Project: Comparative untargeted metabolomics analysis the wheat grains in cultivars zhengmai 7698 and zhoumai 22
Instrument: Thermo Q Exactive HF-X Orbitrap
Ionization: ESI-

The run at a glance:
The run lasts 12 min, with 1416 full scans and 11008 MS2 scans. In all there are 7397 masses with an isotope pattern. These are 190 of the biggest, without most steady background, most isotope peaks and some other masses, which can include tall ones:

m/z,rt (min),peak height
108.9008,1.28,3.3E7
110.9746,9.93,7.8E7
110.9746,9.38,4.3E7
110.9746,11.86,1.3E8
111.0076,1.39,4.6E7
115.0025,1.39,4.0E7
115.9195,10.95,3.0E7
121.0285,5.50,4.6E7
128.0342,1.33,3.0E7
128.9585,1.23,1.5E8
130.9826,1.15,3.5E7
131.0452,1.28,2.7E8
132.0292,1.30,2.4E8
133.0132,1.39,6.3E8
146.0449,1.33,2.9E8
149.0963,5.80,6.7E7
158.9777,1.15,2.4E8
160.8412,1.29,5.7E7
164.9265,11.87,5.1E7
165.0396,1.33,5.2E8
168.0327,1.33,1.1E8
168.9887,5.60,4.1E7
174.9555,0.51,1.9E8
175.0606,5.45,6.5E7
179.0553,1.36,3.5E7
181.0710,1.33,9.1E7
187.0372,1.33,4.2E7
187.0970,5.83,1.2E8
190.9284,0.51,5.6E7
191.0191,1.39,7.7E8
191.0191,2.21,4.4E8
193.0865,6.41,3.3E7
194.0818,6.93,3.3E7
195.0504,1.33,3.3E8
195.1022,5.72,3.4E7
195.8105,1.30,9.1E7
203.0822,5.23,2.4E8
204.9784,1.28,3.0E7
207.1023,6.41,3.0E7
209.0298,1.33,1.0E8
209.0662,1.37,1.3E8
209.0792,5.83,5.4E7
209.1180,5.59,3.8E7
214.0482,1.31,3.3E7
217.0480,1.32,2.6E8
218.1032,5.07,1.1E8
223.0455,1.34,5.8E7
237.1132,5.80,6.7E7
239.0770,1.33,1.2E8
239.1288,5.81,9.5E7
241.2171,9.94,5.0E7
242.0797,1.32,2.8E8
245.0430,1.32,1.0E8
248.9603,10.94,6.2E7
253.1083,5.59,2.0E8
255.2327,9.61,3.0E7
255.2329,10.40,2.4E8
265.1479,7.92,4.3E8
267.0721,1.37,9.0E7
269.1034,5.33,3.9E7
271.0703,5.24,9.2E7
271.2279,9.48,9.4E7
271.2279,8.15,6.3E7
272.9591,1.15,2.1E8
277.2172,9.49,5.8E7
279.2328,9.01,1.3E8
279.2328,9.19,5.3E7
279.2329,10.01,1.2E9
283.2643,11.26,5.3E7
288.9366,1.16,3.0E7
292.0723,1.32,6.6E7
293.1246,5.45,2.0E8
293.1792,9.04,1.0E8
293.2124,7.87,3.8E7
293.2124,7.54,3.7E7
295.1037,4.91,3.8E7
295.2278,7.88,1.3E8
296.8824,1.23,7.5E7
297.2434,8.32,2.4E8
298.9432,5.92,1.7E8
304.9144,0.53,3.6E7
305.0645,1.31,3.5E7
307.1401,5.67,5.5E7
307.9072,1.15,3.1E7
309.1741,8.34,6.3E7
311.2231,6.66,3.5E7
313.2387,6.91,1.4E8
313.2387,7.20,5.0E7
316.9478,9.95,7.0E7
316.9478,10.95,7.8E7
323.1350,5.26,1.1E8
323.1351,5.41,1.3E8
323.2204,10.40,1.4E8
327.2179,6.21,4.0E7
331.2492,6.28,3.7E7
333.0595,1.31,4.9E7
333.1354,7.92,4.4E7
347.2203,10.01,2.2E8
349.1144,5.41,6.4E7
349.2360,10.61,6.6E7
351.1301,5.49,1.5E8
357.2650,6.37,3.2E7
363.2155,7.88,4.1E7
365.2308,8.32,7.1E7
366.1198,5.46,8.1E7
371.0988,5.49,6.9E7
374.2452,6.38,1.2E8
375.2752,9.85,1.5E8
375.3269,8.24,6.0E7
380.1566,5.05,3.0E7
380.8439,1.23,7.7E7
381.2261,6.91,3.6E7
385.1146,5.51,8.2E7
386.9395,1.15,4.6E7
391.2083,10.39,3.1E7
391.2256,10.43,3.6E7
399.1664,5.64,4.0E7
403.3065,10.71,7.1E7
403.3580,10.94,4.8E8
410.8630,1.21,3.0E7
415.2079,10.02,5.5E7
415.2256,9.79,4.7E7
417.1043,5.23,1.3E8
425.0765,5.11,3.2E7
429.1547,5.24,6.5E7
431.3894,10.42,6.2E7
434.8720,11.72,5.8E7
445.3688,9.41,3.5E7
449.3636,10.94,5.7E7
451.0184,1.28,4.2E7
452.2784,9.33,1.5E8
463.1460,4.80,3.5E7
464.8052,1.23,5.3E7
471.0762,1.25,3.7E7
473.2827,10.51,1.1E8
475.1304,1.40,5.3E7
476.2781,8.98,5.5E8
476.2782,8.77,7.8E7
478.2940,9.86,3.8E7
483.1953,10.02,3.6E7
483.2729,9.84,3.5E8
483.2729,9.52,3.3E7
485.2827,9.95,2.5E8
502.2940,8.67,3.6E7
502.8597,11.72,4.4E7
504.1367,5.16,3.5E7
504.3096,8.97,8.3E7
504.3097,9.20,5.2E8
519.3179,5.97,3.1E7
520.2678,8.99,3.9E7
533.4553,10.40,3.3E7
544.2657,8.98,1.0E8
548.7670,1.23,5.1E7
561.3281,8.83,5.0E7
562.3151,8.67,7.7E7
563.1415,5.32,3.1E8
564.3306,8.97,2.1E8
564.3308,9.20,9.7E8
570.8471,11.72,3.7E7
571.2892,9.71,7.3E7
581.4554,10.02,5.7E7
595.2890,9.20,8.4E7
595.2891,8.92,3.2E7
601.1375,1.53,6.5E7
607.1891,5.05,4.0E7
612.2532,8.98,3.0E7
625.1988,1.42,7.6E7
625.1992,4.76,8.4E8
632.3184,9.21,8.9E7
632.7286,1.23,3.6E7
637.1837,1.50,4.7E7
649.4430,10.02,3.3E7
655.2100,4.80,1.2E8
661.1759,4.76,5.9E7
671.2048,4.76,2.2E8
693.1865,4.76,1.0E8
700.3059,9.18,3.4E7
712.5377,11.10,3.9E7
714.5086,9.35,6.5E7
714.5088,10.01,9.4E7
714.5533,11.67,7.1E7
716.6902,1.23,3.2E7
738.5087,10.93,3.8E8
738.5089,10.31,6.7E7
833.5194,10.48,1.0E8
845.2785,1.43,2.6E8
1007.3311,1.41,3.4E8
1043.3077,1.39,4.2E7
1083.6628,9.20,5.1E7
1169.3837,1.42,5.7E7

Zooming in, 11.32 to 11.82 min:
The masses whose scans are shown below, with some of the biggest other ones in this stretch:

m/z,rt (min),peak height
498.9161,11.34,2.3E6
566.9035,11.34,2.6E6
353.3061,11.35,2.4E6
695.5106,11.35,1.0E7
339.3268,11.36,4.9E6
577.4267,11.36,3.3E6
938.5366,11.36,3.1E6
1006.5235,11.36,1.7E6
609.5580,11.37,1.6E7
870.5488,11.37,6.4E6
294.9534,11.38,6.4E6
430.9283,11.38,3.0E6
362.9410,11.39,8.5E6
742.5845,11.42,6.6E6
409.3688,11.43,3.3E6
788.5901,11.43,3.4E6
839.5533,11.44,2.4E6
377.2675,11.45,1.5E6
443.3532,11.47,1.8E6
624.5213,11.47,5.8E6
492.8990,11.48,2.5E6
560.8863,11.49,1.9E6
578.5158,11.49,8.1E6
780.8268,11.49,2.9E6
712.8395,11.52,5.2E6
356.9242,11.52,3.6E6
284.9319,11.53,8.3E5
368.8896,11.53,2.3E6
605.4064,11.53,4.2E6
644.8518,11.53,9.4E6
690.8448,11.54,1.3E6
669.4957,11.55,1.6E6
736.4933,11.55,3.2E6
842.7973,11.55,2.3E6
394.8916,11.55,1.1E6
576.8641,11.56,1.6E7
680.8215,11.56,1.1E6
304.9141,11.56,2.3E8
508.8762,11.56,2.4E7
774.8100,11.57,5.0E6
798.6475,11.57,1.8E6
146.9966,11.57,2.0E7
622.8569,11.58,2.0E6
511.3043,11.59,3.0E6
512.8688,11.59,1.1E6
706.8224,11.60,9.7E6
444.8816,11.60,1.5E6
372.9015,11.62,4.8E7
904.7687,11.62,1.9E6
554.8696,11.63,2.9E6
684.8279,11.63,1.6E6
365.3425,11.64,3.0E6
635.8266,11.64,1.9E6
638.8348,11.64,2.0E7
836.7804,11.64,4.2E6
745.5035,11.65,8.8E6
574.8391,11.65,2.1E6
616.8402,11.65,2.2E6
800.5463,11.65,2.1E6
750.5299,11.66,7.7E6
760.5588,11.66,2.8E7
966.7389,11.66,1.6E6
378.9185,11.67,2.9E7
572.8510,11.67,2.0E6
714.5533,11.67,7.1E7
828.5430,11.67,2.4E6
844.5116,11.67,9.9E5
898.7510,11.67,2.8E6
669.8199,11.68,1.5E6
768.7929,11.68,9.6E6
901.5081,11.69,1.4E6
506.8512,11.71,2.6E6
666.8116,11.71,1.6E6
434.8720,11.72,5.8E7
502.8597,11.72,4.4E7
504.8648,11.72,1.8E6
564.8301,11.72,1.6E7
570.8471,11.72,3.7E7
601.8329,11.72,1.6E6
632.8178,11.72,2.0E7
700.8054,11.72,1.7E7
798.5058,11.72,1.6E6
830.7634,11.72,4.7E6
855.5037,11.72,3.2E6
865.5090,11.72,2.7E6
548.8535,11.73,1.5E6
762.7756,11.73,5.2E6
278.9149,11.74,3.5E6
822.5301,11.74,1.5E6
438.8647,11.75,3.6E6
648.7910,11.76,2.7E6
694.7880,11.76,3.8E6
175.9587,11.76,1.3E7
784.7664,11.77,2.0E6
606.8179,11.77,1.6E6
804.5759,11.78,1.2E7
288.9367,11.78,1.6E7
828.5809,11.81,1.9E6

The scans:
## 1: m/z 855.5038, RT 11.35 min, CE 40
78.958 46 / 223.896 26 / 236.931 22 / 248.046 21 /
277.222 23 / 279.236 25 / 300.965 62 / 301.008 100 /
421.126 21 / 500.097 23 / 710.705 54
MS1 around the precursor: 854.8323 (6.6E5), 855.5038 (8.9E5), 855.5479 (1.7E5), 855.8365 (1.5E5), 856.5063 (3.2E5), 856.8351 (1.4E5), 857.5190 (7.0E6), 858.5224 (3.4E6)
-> Likely the lipid PI 34:2 (C43H79O13P, [M+Na-2H]-). Another ion of the same compound would help confirm this. The spectrum may be mixed.
Assigned peaks: 301.008: C9H11NaO8P-; 78.958: O3P-

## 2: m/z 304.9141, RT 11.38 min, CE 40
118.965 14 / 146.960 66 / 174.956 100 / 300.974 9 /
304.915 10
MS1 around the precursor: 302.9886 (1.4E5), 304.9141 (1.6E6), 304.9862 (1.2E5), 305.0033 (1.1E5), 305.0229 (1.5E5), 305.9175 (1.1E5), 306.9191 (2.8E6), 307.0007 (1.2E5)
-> Reads as inorganic or metal-containing ion.

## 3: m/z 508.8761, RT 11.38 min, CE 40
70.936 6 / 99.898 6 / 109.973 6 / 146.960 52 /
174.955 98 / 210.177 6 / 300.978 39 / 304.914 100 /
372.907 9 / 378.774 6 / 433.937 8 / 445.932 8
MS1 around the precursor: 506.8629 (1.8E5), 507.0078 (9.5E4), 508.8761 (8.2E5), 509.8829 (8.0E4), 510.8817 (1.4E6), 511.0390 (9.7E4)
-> Reads as inorganic or metal-containing ion.

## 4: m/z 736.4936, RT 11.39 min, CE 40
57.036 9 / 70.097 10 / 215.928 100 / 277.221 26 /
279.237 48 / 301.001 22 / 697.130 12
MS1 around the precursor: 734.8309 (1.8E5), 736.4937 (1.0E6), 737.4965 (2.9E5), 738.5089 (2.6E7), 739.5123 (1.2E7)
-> Ion formula probably C41H71NO8P-. Much of the strong signal is not assigned to this ion.

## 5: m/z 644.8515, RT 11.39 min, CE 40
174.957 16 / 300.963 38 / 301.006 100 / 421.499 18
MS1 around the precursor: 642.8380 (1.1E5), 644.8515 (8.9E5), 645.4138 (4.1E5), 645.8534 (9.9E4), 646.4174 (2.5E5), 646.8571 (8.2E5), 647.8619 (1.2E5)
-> Reads as inorganic or metal-containing ion. This scan alone may not settle the call.

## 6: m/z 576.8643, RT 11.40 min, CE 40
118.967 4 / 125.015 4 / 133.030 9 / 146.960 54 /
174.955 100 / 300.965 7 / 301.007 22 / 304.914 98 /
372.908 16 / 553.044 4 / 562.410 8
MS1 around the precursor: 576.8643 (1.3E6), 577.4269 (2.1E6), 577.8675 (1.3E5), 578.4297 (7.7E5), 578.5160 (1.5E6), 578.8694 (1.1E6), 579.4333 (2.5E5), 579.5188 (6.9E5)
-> Reads as inorganic or metal-containing ion. The spectrum may be mixed.

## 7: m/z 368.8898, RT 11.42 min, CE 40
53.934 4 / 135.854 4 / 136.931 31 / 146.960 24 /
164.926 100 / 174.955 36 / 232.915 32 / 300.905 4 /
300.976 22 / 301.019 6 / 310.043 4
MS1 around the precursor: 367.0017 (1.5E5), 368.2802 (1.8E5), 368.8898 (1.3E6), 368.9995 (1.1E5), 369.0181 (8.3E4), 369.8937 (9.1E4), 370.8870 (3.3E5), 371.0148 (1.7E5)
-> Reads as inorganic or metal-containing ion.

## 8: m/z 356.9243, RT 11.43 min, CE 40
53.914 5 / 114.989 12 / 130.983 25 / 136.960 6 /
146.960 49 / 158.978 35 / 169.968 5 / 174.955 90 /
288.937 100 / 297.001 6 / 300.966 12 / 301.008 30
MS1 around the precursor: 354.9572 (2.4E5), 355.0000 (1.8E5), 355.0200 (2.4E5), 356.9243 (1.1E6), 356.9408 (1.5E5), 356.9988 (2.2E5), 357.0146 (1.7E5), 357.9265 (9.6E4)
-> Reads as inorganic or metal-containing ion.

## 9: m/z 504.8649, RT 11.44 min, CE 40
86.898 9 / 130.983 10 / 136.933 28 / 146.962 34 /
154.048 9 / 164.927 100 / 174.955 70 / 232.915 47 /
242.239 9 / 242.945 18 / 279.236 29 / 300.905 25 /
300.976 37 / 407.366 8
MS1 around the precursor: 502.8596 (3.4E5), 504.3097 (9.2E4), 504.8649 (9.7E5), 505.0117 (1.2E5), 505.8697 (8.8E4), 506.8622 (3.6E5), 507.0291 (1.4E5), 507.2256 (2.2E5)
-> Reads as inorganic or metal-containing ion.

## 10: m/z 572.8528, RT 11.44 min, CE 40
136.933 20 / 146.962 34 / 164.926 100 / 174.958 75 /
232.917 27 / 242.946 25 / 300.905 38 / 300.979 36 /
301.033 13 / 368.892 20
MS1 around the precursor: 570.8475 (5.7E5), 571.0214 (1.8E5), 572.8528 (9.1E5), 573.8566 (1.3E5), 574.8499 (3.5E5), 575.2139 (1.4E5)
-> Reads as inorganic or metal-containing ion.

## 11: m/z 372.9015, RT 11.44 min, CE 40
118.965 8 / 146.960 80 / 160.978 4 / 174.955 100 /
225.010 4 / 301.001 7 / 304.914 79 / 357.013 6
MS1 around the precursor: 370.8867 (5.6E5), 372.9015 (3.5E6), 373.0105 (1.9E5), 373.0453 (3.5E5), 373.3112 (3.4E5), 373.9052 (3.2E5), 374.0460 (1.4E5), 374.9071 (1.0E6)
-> Reads as inorganic or metal-containing ion.

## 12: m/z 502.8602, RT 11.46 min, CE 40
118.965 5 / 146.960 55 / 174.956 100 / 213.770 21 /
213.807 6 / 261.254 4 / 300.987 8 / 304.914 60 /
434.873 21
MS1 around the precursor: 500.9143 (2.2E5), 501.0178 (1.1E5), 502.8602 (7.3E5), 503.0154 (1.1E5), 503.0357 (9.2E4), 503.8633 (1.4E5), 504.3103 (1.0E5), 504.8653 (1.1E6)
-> Reads as inorganic or metal-containing ion.

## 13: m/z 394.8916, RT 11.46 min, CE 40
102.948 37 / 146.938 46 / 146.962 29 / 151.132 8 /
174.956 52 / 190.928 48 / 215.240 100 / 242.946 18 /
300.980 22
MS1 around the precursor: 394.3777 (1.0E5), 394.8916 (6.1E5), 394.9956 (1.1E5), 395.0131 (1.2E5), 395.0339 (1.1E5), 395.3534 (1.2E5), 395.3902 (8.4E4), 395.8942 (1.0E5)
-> Reads as inorganic or metal-containing ion. The spectrum may be mixed.

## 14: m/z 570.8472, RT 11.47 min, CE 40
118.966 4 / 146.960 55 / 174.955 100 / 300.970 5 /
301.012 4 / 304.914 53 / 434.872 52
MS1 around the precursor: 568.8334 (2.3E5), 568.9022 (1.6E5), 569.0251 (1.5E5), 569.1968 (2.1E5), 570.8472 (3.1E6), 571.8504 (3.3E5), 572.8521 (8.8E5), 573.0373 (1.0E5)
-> Reads as inorganic or metal-containing ion.

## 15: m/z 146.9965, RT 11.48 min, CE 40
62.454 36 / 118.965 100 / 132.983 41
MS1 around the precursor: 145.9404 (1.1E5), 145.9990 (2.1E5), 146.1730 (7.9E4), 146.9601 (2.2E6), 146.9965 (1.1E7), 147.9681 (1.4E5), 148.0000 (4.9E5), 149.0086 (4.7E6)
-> Ion formula probably C4H4ClN2O2-. This scan alone may not settle the call.
Assigned peaks: 118.965: C2ClN2O2- (C2H4 lost)

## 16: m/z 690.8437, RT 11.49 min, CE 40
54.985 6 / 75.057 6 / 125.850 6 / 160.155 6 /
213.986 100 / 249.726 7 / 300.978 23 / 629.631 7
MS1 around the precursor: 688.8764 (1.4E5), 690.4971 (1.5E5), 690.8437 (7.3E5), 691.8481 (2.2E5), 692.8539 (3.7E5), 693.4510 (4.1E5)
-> Reads as inorganic or metal-containing ion.

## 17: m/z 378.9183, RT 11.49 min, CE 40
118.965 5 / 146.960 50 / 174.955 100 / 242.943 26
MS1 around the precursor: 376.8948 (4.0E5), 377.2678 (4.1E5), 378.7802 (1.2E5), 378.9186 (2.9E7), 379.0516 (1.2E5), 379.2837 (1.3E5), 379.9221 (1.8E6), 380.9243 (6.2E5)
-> Reads as inorganic or metal-containing ion.

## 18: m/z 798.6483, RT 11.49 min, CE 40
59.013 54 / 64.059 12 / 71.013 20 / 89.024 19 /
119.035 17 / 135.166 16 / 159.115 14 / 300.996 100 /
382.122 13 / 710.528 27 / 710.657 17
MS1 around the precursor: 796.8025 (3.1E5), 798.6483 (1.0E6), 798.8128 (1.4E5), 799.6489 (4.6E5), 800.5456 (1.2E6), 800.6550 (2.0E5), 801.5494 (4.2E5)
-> No formula scored well. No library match.

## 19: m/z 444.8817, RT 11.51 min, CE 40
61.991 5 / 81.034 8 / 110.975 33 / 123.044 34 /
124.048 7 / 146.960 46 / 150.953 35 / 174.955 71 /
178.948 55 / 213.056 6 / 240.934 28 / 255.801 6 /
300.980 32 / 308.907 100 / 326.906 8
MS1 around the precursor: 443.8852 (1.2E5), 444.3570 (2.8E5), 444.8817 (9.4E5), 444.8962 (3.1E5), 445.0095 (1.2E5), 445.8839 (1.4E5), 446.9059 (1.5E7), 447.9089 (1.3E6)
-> Reads as inorganic or metal-containing ion.

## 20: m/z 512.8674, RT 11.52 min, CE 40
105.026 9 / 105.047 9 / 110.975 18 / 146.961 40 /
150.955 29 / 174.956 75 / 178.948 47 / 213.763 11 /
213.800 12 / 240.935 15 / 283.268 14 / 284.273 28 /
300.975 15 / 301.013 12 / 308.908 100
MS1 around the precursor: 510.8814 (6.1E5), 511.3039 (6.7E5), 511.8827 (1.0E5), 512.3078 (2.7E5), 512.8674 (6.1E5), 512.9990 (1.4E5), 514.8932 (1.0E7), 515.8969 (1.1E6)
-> Reads as inorganic or metal-containing ion.

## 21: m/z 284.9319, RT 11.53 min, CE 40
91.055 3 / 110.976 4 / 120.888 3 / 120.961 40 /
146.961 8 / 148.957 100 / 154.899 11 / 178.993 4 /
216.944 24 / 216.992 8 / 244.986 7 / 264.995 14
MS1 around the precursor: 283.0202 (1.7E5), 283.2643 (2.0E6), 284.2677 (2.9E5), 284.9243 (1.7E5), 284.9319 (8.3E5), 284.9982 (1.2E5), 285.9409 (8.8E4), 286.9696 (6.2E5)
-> Reads as inorganic or metal-containing ion.

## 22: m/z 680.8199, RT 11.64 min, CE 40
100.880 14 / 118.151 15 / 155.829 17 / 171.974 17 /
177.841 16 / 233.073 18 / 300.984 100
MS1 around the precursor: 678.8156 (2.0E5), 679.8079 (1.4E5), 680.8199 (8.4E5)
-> Reads as inorganic or metal-containing ion.

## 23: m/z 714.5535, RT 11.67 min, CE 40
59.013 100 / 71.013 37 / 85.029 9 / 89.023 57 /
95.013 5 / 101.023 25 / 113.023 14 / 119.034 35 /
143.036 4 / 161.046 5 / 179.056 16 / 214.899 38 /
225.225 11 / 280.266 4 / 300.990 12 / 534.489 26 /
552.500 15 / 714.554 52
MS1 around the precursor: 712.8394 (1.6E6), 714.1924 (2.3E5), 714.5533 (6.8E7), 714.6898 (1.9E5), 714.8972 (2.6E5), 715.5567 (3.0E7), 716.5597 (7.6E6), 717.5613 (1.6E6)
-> No formula scored well. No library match.

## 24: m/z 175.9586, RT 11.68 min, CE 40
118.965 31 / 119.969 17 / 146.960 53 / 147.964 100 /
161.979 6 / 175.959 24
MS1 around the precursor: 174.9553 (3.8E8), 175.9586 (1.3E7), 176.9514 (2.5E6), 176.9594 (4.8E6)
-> Reads as inorganic or metal-containing ion.

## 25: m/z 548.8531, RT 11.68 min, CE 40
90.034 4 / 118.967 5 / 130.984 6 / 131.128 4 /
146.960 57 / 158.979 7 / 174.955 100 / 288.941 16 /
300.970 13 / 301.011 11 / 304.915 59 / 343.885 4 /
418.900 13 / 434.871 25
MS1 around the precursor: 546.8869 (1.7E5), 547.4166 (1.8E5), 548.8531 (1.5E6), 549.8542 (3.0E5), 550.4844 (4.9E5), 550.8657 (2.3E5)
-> Reads as inorganic or metal-containing ion.

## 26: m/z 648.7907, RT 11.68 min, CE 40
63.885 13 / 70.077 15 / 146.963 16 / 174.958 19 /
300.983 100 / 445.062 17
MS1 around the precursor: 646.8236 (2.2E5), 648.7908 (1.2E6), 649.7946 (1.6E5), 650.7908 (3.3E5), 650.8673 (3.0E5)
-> Reads as inorganic or metal-containing ion.

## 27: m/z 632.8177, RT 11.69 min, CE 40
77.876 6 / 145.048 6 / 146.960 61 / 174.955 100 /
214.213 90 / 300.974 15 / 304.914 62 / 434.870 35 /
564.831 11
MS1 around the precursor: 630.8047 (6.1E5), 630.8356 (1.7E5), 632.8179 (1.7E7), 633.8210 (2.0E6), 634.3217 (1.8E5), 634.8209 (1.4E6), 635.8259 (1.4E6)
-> Reads as inorganic or metal-containing ion.

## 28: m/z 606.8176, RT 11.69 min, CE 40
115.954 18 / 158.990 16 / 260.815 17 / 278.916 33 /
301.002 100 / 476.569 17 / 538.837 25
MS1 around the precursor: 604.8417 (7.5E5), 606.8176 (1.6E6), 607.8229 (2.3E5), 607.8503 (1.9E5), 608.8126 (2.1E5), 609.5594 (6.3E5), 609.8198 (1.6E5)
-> Reads as inorganic or metal-containing ion.

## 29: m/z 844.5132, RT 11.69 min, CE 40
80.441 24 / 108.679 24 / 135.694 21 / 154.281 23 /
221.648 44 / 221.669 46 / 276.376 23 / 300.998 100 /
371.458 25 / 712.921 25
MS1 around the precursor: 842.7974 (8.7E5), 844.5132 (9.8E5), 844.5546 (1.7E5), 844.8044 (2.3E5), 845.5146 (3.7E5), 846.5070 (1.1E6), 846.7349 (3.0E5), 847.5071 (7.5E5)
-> Ion formula probably C45H76NNaO10P-. Another ion of the same compound would help confirm this. Much of the strong signal is not assigned to this ion.

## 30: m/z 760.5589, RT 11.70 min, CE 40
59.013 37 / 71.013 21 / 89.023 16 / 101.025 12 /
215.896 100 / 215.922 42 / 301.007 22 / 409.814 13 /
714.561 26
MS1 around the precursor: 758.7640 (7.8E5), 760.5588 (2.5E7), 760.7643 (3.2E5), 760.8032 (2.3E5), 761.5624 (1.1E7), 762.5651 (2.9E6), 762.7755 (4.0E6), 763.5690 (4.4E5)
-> Ion formula probably C41H78NO11-. Much of the strong signal is not assigned to this ion.

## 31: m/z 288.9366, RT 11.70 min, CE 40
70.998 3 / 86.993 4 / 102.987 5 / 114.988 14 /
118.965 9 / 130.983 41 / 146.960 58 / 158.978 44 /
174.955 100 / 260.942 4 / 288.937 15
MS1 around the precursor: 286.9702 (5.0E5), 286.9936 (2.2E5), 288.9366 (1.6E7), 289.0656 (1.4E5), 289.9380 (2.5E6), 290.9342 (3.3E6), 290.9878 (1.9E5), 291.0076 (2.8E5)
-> Reads as inorganic or metal-containing ion.

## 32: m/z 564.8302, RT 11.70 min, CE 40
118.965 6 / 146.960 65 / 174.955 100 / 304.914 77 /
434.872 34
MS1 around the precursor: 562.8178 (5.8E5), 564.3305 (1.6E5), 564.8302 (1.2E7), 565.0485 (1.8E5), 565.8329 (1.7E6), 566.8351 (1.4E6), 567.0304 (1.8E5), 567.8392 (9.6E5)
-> Reads as inorganic or metal-containing ion.

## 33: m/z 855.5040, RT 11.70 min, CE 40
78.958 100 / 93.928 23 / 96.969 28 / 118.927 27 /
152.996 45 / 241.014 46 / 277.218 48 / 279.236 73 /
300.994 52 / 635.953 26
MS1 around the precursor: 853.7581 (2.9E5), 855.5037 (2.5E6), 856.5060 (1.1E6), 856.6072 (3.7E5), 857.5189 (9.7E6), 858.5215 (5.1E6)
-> Ion formula probably C45H76O13P-. This scan alone may not settle the call.

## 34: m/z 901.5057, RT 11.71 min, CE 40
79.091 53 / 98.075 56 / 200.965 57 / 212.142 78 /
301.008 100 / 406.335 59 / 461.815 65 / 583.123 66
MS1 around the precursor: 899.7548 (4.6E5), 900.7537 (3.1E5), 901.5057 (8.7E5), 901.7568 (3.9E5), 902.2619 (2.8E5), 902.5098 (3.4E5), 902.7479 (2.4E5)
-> Ion formula probably C44H79NaO15P-. Another ion of the same compound would help confirm this.

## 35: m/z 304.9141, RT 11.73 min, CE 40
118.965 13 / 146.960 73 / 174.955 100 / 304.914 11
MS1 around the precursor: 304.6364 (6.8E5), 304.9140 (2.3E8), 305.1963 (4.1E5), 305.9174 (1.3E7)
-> Reads as inorganic or metal-containing ion.

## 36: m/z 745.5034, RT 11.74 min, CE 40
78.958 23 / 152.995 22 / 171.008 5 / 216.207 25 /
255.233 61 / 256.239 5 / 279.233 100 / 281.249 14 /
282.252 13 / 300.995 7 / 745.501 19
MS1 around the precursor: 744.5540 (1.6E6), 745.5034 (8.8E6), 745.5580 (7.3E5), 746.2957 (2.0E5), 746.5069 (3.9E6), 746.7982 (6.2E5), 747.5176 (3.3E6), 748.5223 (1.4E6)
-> The ion is C40H74O10P-. This scan alone may not settle the call.

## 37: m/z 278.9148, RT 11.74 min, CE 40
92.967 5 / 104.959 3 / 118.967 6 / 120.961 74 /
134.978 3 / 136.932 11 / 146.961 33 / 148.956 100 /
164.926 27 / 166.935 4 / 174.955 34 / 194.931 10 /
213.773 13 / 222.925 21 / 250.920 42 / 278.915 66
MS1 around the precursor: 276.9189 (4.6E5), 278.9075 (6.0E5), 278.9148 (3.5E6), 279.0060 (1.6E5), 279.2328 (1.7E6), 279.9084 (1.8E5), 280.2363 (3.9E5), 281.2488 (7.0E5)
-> Reads as inorganic or metal-containing ion.

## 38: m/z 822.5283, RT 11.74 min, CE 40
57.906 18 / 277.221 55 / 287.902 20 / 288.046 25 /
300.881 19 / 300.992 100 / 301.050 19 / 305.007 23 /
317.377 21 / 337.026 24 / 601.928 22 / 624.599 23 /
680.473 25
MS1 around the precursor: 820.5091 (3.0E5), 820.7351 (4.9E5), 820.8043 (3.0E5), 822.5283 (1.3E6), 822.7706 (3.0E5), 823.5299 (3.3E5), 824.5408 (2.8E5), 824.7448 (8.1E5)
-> Ion formula probably C45H77NO10P-.

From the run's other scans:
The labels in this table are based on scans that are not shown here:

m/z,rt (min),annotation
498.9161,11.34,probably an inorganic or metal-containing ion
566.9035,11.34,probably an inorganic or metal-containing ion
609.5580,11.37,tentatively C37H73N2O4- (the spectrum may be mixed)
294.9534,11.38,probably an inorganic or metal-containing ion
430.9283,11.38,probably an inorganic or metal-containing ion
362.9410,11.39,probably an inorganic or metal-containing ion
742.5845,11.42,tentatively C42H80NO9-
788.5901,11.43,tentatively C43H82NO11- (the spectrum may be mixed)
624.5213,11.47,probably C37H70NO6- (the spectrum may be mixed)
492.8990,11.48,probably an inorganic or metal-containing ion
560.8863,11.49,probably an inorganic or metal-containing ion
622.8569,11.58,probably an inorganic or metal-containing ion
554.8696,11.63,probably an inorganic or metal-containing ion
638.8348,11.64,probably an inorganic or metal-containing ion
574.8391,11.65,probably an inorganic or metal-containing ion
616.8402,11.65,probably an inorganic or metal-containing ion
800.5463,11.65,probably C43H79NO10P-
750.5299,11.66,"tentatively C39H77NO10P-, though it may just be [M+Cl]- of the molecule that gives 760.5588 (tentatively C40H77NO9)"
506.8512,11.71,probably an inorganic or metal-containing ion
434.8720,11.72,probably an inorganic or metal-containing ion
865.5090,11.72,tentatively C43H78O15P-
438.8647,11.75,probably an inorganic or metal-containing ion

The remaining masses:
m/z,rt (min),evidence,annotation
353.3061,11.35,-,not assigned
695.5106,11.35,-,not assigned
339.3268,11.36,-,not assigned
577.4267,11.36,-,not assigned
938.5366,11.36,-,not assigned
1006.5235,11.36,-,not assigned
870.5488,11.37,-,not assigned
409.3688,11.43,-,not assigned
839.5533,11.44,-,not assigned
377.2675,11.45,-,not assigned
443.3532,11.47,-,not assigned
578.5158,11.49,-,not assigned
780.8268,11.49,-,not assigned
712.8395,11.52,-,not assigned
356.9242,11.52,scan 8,probably an inorganic or metal-containing ion
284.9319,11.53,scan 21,probably an inorganic or metal-containing ion
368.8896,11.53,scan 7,probably an inorganic or metal-containing ion
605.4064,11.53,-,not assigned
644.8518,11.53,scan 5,probably an inorganic or metal-containing ion
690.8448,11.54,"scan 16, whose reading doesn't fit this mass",not assigned
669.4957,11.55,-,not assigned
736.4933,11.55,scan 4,tentatively C41H71NO8P- (the spectrum may be mixed)
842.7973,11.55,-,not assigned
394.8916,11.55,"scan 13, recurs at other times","probably an inorganic or metal-containing ion (perhaps background, or a peak's tail)"
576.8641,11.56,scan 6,probably an inorganic or metal-containing ion
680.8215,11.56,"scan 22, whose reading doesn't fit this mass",not assigned
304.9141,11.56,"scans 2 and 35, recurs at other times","probably an inorganic or metal-containing ion (perhaps background, or a peak's tail)"
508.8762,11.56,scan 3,probably an inorganic or metal-containing ion
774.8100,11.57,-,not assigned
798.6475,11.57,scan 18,not assigned
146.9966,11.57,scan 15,tentatively C4H4ClN2O2-
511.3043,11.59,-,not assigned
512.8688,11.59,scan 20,probably an inorganic or metal-containing ion
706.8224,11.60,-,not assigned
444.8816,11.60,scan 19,probably an inorganic or metal-containing ion
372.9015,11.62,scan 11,probably an inorganic or metal-containing ion
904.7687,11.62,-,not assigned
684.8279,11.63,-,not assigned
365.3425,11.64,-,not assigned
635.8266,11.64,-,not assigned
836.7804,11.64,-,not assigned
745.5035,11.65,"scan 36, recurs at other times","probably C40H74O10P- (perhaps background, or a peak's tail)"
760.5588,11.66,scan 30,"tentatively C41H78NO11- (the spectrum may be mixed), which with 714.5533 and 828.5430 fits [M+HCOO]- of C40H77NO9"
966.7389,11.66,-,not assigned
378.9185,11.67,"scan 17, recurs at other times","probably an inorganic or metal-containing ion (perhaps background, or a peak's tail)"
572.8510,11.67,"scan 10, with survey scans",probably an isotope peak of 570.8471
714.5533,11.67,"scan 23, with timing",probably [M-H]- of the molecule that gives 760.5588 (tentatively C40H77NO9)
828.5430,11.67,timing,probably [M+HCOO+HCOONa]- of the molecule that gives 760.5588 (tentatively C40H77NO9)
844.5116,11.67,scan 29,tentatively C45H76NNaO10P- (the spectrum may be mixed)
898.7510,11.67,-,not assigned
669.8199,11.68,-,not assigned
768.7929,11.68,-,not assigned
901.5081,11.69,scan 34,tentatively C44H79NaO15P-
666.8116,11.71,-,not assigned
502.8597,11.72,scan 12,probably an inorganic or metal-containing ion
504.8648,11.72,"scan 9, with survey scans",probably an isotope peak of 502.8597
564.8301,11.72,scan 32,probably an inorganic or metal-containing ion
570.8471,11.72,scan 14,probably an inorganic or metal-containing ion
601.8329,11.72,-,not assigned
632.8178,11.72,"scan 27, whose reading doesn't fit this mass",not assigned
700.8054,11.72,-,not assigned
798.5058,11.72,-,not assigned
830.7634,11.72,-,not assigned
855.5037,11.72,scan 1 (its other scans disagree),"likely PI 34:2, C43H79O13P [M+Na-2H]- (the spectrum may be mixed)"
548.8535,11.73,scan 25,probably an inorganic or metal-containing ion
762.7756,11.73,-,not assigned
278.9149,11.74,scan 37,probably an inorganic or metal-containing ion
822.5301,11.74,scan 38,tentatively C45H77NO10P-
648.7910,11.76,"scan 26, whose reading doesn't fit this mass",not assigned
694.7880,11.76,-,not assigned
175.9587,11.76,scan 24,probably an inorganic or metal-containing ion
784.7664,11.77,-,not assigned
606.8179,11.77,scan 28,probably an inorganic or metal-containing ion
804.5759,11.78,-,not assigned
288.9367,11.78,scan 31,probably an inorganic or metal-containing ion
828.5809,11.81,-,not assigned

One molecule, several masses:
- At 11.66 min, 3 masses probably come from one molecule, C40H77NO9: 760.5588 [M+HCOO]-, 714.5533 [M-H]- and 828.5430 [M+HCOO+HCOONa]-.